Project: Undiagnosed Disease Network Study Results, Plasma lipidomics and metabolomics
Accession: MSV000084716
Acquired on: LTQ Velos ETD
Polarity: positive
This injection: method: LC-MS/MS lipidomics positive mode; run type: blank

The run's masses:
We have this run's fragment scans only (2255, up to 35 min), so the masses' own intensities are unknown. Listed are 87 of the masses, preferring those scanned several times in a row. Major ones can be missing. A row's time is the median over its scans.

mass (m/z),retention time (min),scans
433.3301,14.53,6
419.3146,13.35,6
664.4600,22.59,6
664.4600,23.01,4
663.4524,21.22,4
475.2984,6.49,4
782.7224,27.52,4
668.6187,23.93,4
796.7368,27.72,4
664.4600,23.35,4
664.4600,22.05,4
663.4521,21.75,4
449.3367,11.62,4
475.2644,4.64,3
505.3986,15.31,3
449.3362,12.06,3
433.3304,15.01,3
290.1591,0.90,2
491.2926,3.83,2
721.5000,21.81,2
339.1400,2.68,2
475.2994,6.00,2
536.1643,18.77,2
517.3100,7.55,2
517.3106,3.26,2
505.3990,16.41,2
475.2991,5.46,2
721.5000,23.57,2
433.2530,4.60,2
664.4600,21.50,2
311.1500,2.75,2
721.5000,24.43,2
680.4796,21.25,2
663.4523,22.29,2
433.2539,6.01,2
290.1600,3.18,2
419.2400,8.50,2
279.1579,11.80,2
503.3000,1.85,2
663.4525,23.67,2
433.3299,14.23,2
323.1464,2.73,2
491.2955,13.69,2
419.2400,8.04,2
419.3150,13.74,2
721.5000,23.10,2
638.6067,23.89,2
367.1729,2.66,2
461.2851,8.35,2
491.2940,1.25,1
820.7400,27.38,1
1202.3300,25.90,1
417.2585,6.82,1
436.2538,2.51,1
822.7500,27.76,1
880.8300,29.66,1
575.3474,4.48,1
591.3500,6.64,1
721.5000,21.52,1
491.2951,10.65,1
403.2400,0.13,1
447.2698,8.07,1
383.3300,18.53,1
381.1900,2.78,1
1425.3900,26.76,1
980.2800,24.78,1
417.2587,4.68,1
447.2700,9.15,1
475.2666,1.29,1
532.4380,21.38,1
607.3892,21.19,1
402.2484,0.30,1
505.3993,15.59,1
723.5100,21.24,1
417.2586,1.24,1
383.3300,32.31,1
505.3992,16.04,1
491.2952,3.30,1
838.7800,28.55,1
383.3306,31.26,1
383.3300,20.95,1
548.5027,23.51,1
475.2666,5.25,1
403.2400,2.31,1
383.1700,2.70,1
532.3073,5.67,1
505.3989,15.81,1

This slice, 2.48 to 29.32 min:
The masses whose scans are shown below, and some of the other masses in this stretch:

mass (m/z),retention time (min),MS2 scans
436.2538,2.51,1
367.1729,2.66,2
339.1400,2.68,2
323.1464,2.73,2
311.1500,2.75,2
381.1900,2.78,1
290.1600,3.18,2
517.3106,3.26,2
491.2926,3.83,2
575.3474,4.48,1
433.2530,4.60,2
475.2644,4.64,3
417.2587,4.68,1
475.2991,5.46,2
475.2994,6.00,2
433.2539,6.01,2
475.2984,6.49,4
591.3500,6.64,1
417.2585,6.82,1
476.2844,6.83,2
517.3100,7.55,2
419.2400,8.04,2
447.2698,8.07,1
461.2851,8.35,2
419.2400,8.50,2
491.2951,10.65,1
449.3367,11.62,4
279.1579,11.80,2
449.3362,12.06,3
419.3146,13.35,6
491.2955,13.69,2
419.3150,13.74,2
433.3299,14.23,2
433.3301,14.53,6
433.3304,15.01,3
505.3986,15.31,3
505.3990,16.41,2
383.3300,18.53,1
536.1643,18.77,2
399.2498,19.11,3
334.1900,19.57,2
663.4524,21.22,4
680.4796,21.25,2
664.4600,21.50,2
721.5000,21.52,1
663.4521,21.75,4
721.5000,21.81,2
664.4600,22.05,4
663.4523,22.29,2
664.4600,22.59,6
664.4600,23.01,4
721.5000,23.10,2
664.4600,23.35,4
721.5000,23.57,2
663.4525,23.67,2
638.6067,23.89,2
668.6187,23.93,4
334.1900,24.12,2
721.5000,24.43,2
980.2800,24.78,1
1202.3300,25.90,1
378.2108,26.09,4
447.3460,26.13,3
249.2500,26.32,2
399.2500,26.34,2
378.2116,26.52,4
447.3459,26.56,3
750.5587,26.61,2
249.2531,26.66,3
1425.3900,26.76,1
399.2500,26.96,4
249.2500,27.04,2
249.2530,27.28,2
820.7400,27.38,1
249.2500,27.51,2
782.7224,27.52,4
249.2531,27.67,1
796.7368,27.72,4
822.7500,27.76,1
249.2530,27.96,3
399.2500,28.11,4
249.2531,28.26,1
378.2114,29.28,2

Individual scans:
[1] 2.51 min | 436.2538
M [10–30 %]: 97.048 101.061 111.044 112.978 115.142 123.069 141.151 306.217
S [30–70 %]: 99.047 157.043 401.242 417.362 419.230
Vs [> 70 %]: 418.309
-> Fragments with one fitting formula: 111.044 C6H7O2+.

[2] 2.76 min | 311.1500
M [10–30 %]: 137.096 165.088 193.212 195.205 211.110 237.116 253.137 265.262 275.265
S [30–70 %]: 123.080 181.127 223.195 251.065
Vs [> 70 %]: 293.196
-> Fragments with one fitting formula: 137.096 C9H13O+.

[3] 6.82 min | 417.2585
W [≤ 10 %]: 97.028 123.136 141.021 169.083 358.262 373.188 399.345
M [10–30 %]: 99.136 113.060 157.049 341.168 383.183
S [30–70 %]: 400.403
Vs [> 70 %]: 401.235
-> Fragments with one fitting formula: 157.049 C7H9O4+, 113.060 C6H9O2+, 97.028 C5H5O2+.

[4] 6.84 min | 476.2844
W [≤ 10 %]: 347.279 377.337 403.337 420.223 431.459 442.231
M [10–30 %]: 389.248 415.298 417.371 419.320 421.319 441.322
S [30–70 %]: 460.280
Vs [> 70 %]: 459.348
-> Ion formula probably C23H42NO9+. This scan alone may not settle the call. Much of the strong signal is not assigned to this ion.

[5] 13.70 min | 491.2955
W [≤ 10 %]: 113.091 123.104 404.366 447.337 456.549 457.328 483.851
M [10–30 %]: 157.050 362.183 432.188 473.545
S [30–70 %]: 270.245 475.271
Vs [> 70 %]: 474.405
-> No confident match or formula.

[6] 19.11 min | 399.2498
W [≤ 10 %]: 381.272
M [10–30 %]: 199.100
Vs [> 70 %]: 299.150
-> Ion formula C18H40O7P+; adduct and structure open. This scan alone may not settle the call. Much of the strong signal is not assigned to this ion.

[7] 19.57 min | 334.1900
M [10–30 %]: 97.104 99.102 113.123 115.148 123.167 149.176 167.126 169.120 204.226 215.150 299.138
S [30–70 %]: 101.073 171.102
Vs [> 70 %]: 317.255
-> Fragments with one fitting formula: 171.102 C9H15O3+, 115.148 C8H19+.

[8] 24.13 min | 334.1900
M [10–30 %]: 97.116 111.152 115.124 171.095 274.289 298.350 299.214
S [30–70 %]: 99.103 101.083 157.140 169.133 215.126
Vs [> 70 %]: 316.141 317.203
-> Fragments with one fitting formula: 169.133 C9H17N2O+.

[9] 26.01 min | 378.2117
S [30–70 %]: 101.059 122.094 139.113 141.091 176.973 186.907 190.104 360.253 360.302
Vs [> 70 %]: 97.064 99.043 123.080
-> Ion formula probably C17H32NO8+. This spectrum alone may not be enough to confirm it. Confidence 0.62.
Peak formulas, by exact mass: 141.091 C8H13O2+ | 139.113 C9H15O+ | 123.080 C8H11O+ | 101.059 C5H9O2+ | 99.043 C5H7O2+ | 97.064 C6H9O+

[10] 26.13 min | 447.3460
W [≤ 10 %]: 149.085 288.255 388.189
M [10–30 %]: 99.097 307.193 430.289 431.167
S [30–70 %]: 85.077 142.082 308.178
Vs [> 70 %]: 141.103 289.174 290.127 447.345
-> Ion formula probably C28H47O4+. This scan alone may not settle the call. Much of the strong signal is not assigned to this ion.

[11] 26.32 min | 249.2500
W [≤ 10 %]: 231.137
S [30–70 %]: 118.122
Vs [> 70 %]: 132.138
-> No annotation.

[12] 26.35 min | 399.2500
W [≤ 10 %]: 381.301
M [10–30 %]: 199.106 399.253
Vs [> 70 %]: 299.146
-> Ion formula C18H40O7P+; adduct and structure open. This scan alone may not settle the call. Much of the strong signal is not assigned to this ion.

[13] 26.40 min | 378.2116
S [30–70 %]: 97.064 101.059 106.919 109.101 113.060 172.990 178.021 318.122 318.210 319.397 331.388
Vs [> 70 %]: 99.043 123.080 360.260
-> Ion formula probably C17H32NO8+. This spectrum alone may not be enough to confirm it. Confidence 0.62.
Ranked candidates for C17H28O8 [M+NH4]+: C(OCC(COCC1CO1)(COCC1CO1)COCC1CO1)C1CO1, p=0.13 | something else, p=0.87
Peak formulas, by exact mass: 123.080 C8H11O+ | 113.060 C6H9O2+ | 109.101 C8H13+ | 101.059 C5H9O2+ | 99.043 C5H7O2+ | 97.064 C6H9O+

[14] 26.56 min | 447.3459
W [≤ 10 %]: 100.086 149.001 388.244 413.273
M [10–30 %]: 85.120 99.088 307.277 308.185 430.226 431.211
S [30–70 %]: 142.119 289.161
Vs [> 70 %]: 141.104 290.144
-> Ion formula probably C28H47O4+. This scan alone may not settle the call. Much of the strong signal is not assigned to this ion.

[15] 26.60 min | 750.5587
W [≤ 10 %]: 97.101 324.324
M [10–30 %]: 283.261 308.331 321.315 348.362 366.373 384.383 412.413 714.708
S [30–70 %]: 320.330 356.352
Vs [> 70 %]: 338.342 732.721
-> Fragments with one fitting formula: 97.101 C7H13+.

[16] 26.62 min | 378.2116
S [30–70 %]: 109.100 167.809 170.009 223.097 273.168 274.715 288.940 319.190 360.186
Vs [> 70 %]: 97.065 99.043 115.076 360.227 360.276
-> Ion formula probably C17H32NO8+. This spectrum alone may not be enough to confirm it.

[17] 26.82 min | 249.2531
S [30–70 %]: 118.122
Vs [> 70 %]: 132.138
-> Fragments with one fitting formula: 132.138 C7H18NO+, 118.122 C6H16NO+.

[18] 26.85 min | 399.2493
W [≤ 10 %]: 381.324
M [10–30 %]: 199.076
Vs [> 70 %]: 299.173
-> Ion formula C18H40O7P+; adduct and structure open. This scan alone may not settle the call. Much of the strong signal is not assigned to this ion.

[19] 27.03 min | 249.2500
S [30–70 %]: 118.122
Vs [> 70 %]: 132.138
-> Unassigned.

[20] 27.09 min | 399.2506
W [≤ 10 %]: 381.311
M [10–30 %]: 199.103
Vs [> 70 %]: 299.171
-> Ion formula C18H40O7P+; adduct and structure open. This scan alone may not settle the call. Much of the strong signal is not assigned to this ion.

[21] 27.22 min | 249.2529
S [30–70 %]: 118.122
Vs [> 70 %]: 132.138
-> Fragments with one fitting formula: 132.138 C7H18NO+, 118.122 C6H16NO+.

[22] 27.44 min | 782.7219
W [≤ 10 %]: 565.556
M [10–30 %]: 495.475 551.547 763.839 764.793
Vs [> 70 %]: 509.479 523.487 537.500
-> Ion formula C48H96NO6+; adduct and structure open.

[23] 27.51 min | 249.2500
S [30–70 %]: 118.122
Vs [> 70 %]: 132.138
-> Unknown.

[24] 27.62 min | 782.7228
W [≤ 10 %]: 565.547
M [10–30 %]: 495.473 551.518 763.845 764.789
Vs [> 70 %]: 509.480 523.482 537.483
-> Ion formula C48H96NO6+; adduct and structure open. This scan alone may not settle the call.

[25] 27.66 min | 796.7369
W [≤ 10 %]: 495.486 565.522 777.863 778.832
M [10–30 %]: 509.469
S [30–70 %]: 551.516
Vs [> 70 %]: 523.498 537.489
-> Ion formula probably C49H98NO6+. This scan alone may not settle the call.

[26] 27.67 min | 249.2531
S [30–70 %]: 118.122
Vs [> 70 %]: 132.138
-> Fragments with one fitting formula: 132.138 C7H18NO+, 118.122 C6H16NO+.

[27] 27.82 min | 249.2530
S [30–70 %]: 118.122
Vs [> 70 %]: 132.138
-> Fragments with one fitting formula: 132.138 C7H18NO+, 118.122 C6H16NO+.

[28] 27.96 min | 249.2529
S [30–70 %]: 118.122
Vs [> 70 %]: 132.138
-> Fragments with one fitting formula: 132.138 C7H18NO+, 118.122 C6H16NO+.

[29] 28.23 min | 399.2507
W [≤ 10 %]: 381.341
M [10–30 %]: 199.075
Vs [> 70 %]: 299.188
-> Ion formula C18H40O7P+; adduct and structure open. This scan alone may not settle the call.

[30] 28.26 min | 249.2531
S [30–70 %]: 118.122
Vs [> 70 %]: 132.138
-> Fragments with one fitting formula: 132.138 C7H18NO+, 118.122 C6H16NO+.

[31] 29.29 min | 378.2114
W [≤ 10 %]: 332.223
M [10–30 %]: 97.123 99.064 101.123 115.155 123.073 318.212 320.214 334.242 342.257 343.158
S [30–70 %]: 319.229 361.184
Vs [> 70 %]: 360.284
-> Precursor loses NH3 to 361.184.

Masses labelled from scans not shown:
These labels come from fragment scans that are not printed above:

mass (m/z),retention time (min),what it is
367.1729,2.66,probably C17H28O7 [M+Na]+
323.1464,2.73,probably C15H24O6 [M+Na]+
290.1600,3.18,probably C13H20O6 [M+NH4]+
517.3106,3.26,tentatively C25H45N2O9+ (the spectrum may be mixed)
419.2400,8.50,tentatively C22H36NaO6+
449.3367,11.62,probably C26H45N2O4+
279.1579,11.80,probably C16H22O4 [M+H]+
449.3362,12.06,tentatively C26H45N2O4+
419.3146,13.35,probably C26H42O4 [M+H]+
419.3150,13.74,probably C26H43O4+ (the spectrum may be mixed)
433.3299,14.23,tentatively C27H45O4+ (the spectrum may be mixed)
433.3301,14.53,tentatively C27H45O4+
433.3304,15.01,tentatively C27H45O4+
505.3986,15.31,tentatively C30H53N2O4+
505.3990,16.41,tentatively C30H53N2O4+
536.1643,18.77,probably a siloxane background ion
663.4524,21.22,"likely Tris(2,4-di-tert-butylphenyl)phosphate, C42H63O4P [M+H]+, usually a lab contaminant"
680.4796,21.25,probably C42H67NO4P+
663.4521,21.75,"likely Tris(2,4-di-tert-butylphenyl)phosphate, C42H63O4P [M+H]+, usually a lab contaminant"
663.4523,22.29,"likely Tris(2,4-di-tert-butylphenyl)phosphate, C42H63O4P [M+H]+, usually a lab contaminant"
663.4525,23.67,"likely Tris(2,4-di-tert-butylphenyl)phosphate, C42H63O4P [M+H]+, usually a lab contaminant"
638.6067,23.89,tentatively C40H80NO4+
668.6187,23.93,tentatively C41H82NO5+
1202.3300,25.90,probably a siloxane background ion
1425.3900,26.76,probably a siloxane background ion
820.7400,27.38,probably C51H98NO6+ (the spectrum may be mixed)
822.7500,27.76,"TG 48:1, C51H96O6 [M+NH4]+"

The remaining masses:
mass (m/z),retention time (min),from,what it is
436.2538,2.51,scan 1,unknown
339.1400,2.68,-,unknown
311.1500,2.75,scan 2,unknown
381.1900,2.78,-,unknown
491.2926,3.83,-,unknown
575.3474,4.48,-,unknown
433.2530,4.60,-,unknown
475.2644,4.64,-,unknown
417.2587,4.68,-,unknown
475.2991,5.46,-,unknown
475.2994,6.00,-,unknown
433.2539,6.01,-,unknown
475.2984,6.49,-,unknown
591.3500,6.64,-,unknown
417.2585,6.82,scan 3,unknown
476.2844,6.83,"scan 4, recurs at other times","tentatively C23H42NO9+ (the spectrum may be mixed) (perhaps background, or a peak's tail)"
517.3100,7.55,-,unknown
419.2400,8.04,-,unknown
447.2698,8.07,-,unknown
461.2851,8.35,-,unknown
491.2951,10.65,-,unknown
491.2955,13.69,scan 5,unknown
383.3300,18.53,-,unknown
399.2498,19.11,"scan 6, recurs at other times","probably C18H40O7P+ (the spectrum may be mixed) (perhaps background, or a peak's tail)"
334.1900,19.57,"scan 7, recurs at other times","unknown (perhaps background, or a peak's tail)"
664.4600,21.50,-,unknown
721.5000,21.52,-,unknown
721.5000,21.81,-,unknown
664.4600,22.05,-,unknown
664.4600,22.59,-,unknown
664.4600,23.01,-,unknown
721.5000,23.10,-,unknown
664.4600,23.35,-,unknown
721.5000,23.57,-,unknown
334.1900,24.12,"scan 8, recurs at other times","unknown (perhaps background, or a peak's tail)"
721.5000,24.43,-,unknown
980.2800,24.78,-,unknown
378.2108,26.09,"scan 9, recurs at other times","tentatively C17H32NO8+ (perhaps background, or a peak's tail)"
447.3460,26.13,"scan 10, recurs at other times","tentatively C28H47O4+ (the spectrum may be mixed) (perhaps background, or a peak's tail)"
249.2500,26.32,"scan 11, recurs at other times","unknown (perhaps background, or a peak's tail)"
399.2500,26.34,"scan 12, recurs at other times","probably C18H40O7P+ (the spectrum may be mixed) (perhaps background, or a peak's tail)"
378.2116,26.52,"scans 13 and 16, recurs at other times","tentatively C17H32NO8+ (perhaps background, or a peak's tail)"
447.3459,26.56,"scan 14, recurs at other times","tentatively C28H47O4+ (the spectrum may be mixed) (perhaps background, or a peak's tail)"
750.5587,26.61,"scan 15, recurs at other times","unknown (perhaps background, or a peak's tail)"
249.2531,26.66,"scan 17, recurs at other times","unknown (perhaps background, or a peak's tail)"
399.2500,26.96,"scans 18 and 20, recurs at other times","probably C18H40O7P+ (the spectrum may be mixed) (perhaps background, or a peak's tail)"
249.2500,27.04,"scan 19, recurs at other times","unknown (perhaps background, or a peak's tail)"
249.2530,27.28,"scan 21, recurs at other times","unknown (perhaps background, or a peak's tail)"
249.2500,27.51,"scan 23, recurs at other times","unknown (perhaps background, or a peak's tail)"
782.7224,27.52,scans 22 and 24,probably C48H96NO6+
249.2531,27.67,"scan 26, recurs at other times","unknown (perhaps background, or a peak's tail)"
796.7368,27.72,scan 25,tentatively C49H98NO6+
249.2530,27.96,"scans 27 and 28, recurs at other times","unknown (perhaps background, or a peak's tail)"
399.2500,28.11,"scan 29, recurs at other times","probably C18H40O7P+ (perhaps background, or a peak's tail)"
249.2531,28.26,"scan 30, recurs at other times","unknown (perhaps background, or a peak's tail)"
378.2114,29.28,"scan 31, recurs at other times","unknown (perhaps background, or a peak's tail)"